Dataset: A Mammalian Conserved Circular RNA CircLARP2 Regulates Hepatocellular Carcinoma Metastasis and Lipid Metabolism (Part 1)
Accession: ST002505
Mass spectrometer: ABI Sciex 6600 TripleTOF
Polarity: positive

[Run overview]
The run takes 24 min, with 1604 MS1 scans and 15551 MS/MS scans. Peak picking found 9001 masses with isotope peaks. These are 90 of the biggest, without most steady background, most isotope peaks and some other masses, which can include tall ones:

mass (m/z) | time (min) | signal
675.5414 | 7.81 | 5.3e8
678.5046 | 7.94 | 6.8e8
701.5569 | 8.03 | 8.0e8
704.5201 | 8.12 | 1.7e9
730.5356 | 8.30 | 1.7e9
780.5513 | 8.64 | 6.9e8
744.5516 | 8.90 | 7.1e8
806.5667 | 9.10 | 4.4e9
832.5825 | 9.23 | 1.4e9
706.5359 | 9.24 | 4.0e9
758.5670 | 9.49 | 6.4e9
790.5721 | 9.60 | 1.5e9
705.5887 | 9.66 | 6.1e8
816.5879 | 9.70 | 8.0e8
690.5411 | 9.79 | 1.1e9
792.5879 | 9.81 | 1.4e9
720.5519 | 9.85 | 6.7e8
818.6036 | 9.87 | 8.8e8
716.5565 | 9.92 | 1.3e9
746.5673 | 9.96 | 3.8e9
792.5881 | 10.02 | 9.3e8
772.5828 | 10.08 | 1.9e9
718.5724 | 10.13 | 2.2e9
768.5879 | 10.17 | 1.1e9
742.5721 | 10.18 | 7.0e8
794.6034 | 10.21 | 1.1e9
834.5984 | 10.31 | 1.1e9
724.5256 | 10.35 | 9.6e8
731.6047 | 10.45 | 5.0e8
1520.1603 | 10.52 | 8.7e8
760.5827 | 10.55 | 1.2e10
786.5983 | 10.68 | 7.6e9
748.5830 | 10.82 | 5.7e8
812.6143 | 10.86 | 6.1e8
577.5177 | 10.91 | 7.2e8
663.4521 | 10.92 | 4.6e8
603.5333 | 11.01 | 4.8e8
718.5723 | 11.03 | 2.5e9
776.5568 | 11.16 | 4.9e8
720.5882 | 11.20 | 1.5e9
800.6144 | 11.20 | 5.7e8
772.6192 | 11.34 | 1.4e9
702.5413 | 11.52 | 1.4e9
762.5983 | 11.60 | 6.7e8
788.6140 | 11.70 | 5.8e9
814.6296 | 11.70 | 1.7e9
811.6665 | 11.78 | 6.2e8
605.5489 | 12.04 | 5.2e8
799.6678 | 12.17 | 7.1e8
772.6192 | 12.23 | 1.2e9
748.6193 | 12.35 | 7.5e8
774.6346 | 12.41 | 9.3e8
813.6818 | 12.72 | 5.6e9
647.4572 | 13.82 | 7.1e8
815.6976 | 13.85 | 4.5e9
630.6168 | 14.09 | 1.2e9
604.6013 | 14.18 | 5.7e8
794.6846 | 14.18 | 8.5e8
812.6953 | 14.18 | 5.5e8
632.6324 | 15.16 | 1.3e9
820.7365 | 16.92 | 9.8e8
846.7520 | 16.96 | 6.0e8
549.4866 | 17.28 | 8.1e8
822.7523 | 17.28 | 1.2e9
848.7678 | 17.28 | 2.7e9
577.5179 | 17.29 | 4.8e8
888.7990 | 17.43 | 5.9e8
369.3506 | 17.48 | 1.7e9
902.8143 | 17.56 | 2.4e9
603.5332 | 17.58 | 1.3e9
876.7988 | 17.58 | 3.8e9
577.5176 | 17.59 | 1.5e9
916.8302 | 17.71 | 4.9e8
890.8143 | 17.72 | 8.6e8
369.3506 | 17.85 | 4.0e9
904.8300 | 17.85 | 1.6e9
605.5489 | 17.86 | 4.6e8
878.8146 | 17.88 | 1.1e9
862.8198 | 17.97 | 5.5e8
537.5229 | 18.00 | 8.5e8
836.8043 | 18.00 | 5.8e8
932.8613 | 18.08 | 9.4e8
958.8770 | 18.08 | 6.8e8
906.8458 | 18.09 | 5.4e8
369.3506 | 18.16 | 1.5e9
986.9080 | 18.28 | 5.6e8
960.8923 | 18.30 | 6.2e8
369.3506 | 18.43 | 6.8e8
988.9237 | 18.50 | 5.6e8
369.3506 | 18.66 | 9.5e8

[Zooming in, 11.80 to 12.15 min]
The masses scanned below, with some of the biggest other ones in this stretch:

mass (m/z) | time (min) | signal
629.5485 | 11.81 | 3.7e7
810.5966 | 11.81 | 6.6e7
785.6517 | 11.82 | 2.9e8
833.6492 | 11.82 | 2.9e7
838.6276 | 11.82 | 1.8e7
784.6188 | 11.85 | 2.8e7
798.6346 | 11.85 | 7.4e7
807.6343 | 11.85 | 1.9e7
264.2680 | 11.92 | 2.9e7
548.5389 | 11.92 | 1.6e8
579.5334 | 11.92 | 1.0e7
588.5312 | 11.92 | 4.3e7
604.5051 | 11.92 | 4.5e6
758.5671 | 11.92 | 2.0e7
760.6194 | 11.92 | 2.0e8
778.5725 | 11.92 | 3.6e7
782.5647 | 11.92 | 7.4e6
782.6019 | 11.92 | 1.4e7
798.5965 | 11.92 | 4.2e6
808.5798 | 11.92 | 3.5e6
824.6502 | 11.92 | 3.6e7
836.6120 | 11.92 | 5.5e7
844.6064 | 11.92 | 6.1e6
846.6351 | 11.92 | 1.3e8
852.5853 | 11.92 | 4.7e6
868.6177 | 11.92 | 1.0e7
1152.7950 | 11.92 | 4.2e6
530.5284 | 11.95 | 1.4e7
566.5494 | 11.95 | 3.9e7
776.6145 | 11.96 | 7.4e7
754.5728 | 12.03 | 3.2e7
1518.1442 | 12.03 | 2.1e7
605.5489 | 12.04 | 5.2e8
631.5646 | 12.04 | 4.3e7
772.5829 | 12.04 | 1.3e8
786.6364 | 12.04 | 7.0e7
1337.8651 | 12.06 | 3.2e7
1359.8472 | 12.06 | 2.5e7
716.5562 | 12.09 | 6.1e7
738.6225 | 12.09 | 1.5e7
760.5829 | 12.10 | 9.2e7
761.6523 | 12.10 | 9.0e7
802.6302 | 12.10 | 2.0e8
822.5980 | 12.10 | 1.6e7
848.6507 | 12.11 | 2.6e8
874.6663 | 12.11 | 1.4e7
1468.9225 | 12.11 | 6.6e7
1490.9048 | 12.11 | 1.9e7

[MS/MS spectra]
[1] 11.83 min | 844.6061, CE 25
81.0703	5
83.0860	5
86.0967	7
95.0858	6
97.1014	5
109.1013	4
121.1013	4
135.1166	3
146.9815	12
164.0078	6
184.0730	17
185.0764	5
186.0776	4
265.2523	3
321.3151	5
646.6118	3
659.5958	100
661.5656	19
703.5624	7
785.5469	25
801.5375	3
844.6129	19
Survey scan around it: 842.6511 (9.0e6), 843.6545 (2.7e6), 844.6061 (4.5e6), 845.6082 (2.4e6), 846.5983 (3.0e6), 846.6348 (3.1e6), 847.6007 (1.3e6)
Ion C46H87NO10P+, likely [M+H]+ of C46H86NO10P; structure open. Class: Glycerophospholipids.
Peak assignments: m/z 81.0703 C6H9+; m/z 83.0860 C6H11+; m/z 86.0967 C5H12N+; m/z 95.0858 C7H11+; m/z 97.1014 C7H13+; m/z 109.1013 C8H13+; m/z 184.0730 C5H15NO4P+; m/z 321.3151 C22H41O+; m/z 659.5958 C43H79O4+; m/z 661.5656 C41H75NO5+•; m/z 703.5624 C40H80O7P+; m/z 844.6129 C46H87NO10P+ (precursor)

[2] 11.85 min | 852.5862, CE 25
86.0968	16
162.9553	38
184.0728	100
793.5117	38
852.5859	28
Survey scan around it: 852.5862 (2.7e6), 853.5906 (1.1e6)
Probably PC 38:2, C46H88NO8P, as [M+K]+. Another ion of the same compound would help confirm this.
Peak assignments: m/z 86.0968 C5H12N+; m/z 162.9553 C2H5KO4P+; m/z 852.5859 C46H88KNO8P+ (precursor)

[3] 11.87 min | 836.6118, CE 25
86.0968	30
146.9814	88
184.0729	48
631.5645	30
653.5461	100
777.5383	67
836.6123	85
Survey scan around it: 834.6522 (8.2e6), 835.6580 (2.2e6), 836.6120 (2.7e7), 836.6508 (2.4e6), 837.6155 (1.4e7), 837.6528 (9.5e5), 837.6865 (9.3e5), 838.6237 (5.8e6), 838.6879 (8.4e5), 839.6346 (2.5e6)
Ion formula C46H88NNaO8P+; adduct and structure open. Another ion of the same compound would help confirm this.
Peak assignments: m/z 86.0968 C5H12N+; m/z 146.9814 C2H5NaO4P+; m/z 836.6123 C46H88NNaO8P+ (precursor)

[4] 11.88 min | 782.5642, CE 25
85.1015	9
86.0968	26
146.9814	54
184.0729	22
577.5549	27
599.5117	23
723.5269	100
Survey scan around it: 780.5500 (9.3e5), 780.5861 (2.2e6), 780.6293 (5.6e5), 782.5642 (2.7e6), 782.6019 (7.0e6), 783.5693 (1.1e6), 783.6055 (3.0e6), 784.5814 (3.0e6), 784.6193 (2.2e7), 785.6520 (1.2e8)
Best ion formula, uncertain: C42H82NNaO8P+. The spectrum may be mixed.
Peak assignments: m/z 85.1015 C6H13+; m/z 86.0968 C5H12N+; m/z 146.9814 C2H5NaO4P+

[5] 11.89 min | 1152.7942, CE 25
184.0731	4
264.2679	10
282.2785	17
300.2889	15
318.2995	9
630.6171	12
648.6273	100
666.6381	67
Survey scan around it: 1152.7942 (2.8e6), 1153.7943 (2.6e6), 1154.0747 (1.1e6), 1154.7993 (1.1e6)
[M+H]+ of C60H113NO19; a weak lead is iGb3Cer t18:0/24:1, CCCCCCCCC=CCCCCCCCCCCCCCC(=O)NC(COC1OC(CO)C(OC2OC(CO)C(O)C(OC3OC(CO)C(O)C(O)C3O)C2O)C(O)C1O)C(O)C(O)CCCCCCCCCCCCCC or something close to it.
Peak assignments: m/z 264.2679 C18H34N+; m/z 282.2785 C18H36NO+; m/z 318.2995 C18H40NO3+; m/z 648.6273 C42H82NO3+; m/z 666.6381 C42H84NO4+
Ranked candidates for C60H113NO19 [M+H]+: iGb3Cer t18:0/24:1, CCCCCCCCC=CCCCCCCCCCCCCCC(=O)NC(COC1OC(CO)C(OC2OC(CO)C(O)C(OC3OC(CO)C(O)C(O)C3O)C2O)C(O)C1O)C(O)C(O)CCCCCCCCCCCCCC 18%; Gb3Cer t18:0/24:1, CCCCCCCCC=CCCCCCCCCCCCCCC(=O)NC(COC1OC(CO)C(OC2OC(CO)C(OC3OC(CO)C(O)C(O)C3O)C(O)C2O)C(O)C1O)C(O)C(O)CCCCCCCCCCCCCC 9%; not listed 73%

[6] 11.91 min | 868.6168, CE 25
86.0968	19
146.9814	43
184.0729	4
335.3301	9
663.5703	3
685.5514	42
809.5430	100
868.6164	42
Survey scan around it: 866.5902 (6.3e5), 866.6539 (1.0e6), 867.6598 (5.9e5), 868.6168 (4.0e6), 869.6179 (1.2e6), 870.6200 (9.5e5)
Ion formula C50H88NNaO7P+; adduct and structure open. Another ion of the same compound would help confirm this.
Peak assignments: m/z 86.0968 C5H12N+; m/z 146.9814 C2H5NaO4P+; m/z 335.3301 C23H43O+; m/z 868.6164 C50H88NNaO7P+ (precursor)

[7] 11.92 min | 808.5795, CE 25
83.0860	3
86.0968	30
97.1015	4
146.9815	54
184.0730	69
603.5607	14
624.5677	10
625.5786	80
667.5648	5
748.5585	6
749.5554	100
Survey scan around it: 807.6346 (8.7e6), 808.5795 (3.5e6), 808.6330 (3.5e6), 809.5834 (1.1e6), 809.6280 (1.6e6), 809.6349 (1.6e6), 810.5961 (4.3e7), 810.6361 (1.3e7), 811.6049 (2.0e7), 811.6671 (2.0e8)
Ion formula C44H84NNaO8P+; adduct and structure open. Another ion of the same compound would help confirm this. The spectrum may be mixed.
Peak assignments: m/z 86.0968 C5H12N+; m/z 97.1015 C7H13+; m/z 146.9815 C2H5NaO4P+; m/z 624.5677 C40H75NNaO2+; m/z 625.5786 C39H77O5+

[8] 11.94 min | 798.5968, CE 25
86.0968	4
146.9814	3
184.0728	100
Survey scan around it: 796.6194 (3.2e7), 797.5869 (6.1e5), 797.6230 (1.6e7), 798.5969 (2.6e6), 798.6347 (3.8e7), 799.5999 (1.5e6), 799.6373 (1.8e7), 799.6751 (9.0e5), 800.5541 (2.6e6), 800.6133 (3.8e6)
Ion C45H85NO8P+, likely [M+H]+ of C45H84NO8P; structure open.
Peak assignments: m/z 184.0728 C5H15NO4P+

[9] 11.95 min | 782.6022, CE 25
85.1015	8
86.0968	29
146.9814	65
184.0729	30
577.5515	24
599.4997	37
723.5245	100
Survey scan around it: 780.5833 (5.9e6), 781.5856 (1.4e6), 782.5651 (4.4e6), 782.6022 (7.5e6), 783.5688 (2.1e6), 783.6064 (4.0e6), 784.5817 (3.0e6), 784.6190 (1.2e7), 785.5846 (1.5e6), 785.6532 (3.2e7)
Best ion formula, uncertain: C43H86NNaO7P+.
Peak assignments: m/z 85.1015 C6H13+; m/z 86.0968 C5H12N+; m/z 146.9814 C2H5NaO4P+

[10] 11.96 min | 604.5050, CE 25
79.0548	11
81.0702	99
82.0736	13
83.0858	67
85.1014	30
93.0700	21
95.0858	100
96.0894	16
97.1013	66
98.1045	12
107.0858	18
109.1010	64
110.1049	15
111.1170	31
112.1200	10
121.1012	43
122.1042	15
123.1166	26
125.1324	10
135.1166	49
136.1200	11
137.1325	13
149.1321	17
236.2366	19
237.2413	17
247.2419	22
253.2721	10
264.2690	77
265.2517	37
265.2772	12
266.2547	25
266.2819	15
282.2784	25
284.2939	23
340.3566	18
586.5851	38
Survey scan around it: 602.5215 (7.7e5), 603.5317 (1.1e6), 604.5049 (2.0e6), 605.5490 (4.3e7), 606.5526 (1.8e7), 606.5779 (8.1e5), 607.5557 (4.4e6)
A weak lead: Cer 36:1;O2, C36H71NO3, [M+K]+. Another ion of the same compound would help confirm this.
Peak assignments: m/z 79.0548 C6H7+; m/z 81.0702 C6H9+; m/z 83.0858 C6H11+; m/z 85.1014 C6H13+; m/z 93.0700 C7H9+; m/z 95.0858 C7H11+; m/z 97.1013 C7H13+; m/z 107.0858 C8H11+; m/z 109.1010 C8H13+; m/z 111.1170 C8H15+; m/z 121.1012 C9H13+; m/z 123.1166 C9H15+; m/z 125.1324 C9H17+; m/z 135.1166 C10H15+; m/z 137.1325 C10H17+; m/z 149.1321 C11H17+; m/z 236.2366 C16H30N+; m/z 247.2419 C18H31+; m/z 264.2690 C18H34N+; m/z 282.2784 C18H36NO+; m/z 340.3566 C22H46NO+

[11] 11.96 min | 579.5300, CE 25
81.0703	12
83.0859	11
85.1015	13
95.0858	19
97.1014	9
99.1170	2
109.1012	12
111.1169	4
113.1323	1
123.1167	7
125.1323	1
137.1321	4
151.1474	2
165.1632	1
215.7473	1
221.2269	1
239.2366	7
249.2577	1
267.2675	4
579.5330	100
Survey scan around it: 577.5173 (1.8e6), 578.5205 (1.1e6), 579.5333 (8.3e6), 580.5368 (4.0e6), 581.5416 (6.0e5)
By mass alone: 137.1321 C10H17+, 125.1323 C9H17+, 123.1167 C9H15+, 111.1169 C8H15+, 109.1012 C8H13+, 99.1170 C7H15+, 97.1014 C7H13+, 95.0858 C7H11+, 85.1015 C6H13+, 83.0859 C6H11+, 81.0703 C6H9+.

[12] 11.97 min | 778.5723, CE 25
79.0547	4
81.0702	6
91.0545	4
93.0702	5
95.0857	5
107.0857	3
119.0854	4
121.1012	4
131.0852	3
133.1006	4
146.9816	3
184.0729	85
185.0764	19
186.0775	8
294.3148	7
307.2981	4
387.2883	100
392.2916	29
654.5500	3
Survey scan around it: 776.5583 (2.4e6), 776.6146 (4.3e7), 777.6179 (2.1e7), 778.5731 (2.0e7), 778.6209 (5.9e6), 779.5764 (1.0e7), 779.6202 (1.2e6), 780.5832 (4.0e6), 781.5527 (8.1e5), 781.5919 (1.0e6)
Ion formula C45H81NO7P+; adduct and structure open.

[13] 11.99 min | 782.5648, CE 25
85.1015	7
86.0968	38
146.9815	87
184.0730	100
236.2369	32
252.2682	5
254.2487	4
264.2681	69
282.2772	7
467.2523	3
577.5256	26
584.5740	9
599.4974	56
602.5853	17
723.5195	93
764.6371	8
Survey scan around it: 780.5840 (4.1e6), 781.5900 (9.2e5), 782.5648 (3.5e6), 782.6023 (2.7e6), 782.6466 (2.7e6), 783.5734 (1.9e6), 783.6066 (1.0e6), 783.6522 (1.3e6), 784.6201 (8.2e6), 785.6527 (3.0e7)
Ion formula C42H82NNaO8P+; adduct and structure open. Class: Glycerophospholipids.
Peak assignments: m/z 85.1015 C6H13+; m/z 86.0968 C5H12N+; m/z 146.9815 C2H5NaO4P+; m/z 236.2369 C16H30N+; m/z 252.2682 C17H34N+; m/z 264.2681 C18H34N+; m/z 584.5740 C38H75NNaO+; m/z 602.5853 C38H77NNaO2+

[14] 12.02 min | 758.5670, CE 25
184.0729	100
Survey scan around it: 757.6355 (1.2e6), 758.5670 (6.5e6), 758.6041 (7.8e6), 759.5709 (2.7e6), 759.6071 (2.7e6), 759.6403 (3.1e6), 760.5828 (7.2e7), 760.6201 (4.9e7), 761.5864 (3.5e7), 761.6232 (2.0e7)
Lipid PC 34:2 (C42H80NO8P, [M+H]+); chains and positions are not fixed.
Peak assignments: m/z 184.0729 C5H15NO4P+

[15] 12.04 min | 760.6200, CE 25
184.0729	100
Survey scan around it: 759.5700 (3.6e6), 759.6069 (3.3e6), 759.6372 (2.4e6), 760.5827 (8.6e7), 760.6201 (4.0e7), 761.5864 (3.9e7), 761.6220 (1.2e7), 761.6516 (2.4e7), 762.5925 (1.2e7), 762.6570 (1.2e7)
Lipid PC O-35:1 (C43H86NO7P, [M+H]+); chains and positions are not fixed.
Peak assignments: m/z 184.0729 C5H15NO4P+

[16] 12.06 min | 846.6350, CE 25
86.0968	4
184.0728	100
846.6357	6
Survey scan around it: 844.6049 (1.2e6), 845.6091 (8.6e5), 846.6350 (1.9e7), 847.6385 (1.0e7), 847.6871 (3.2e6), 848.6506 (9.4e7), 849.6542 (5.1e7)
Ion C50H89NO7P+, likely [M+H]+ of C50H88NO7P; structure open.
Peak assignments: m/z 86.0968 C5H12N+; m/z 184.0728 C5H15NO4P+; m/z 846.6357 C50H89NO7P+ (precursor)

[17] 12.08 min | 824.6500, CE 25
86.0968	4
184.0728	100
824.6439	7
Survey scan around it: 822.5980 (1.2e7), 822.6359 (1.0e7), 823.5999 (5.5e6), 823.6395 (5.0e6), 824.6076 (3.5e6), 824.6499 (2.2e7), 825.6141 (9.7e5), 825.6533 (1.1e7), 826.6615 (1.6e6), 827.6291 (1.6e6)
Lipid PC O-40:4 (C48H90NO7P, [M+H]+); chains and positions are not fixed.
Peak assignments: m/z 184.0728 C5H15NO4P+; m/z 824.6439 C48H91NO7P+ (precursor)

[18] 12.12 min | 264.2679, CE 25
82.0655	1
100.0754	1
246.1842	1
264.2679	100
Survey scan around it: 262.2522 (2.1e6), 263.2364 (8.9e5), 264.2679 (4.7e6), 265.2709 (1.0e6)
Ion formula C18H34N+; adduct and structure open. Possibly formed in the source.

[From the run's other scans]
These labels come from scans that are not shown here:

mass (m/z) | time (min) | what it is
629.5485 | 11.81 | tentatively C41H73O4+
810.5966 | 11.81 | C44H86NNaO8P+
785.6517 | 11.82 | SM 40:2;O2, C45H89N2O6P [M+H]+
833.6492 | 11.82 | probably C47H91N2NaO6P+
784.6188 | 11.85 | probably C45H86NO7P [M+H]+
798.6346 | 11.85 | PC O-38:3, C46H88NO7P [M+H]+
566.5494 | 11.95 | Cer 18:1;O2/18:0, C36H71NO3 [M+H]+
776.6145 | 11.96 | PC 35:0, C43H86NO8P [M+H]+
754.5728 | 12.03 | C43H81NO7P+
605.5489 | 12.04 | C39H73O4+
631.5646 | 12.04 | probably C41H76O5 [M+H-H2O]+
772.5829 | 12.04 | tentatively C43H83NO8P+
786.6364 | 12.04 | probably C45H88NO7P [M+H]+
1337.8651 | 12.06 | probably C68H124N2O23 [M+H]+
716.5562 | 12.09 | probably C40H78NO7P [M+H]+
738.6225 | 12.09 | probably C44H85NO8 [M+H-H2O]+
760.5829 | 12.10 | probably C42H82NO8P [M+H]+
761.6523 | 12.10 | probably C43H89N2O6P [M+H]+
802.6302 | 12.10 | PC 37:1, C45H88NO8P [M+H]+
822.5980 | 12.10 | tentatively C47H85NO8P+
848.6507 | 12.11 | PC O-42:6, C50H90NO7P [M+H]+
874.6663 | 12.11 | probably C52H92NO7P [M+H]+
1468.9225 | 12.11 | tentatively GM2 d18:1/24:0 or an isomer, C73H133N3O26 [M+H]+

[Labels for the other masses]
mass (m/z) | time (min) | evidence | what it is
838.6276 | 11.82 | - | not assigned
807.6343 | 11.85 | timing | probably [M+Na]+ of the molecule that gives 785.6517 (SM 40:2;O2)
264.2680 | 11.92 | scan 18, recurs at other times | probably C18H34N+ (perhaps background, or a peak's tail)
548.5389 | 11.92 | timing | probably [M+H-H2O]+ of the molecule that gives 566.5494 (Cer 18:1;O2/18:0)
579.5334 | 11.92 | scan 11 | not assigned
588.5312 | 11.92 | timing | probably [M+Na]+ of the molecule that gives 566.5494 (Cer 18:1;O2/18:0)
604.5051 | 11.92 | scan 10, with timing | probably [M+K]+ of the molecule that gives 566.5494 (Cer 18:1;O2/18:0)
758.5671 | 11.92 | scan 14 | PC 34:2, C42H80NO8P [M+H]+
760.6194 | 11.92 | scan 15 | PC O-35:1, C43H86NO7P [M+H]+
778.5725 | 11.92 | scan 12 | probably C45H81NO7P+
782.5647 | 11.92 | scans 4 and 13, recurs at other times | tentatively C42H82NNaO8P+ (the spectrum may be mixed) (perhaps background, or a peak's tail)
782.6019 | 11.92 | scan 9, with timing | probably [M+Na]+ of the molecule that gives 760.6194 (PC O-35:1)
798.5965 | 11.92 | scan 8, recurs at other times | probably C45H84NO8P [M+H]+ (perhaps background, or a peak's tail)
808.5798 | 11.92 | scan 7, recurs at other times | probably C44H84NNaO8P+ (the spectrum may be mixed) (perhaps background, or a peak's tail)
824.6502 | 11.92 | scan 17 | PC O-40:4, C48H90NO7P [M+H]+
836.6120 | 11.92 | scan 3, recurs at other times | probably C46H88NNaO8P+ (perhaps background, or a peak's tail)
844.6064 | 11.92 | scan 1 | probably C46H86NO10P [M+H]+
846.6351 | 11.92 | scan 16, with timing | probably C50H88NO7P [M+H]+, though it may just be [M+Na]+ of the molecule that gives 824.6502 (PC O-40:4)
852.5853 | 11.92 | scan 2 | likely PC 38:2, C46H88NO8P [M+K]+
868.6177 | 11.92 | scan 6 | probably C50H88NNaO7P+
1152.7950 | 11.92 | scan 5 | tentatively iGb3Cer t18:0/24:1 or an isomer, C60H113NO19 [M+H]+
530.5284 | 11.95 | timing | probably [M+H-2H2O]+ of the molecule that gives 566.5494 (Cer 18:1;O2/18:0)
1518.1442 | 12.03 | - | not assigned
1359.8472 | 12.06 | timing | probably [M+Na]+ of the molecule that gives 1337.8651 (C68H124N2O23)
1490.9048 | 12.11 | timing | probably [M+Na]+ of the molecule that gives 1468.9225 (tentatively GM2 d18:1/24:0 or an isomer)

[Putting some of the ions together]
- At 11.82 min, 2 masses probably come from one molecule, SM 40:2;O2 (C45H89N2O6P): 785.6517 [M+H]+ and 807.6343 [M+Na]+.
- At 11.92 min, 2 masses probably come from one molecule, PC O-35:1 (C43H86NO7P): 760.6194 [M+H]+ and 782.6019 [M+Na]+.
- At 11.95 min, 5 masses probably come from one molecule, Cer 18:1;O2/18:0 (C36H71NO3): 566.5494 [M+H]+, 588.5312 [M+Na]+, 604.5051 [M+K]+, 548.5389 [M+H-H2O]+ and 530.5284 [M+H-2H2O]+.
- At 12.06 min, 2 masses probably come from one molecule, C68H124N2O23: 1337.8651 [M+H]+ and 1359.8472 [M+Na]+.
- At 12.11 min, 2 masses probably come from one molecule, tentatively GM2 d18:1/24:0 or an isomer (C73H133N3O26): 1468.9225 [M+H]+ and 1490.9048 [M+Na]+.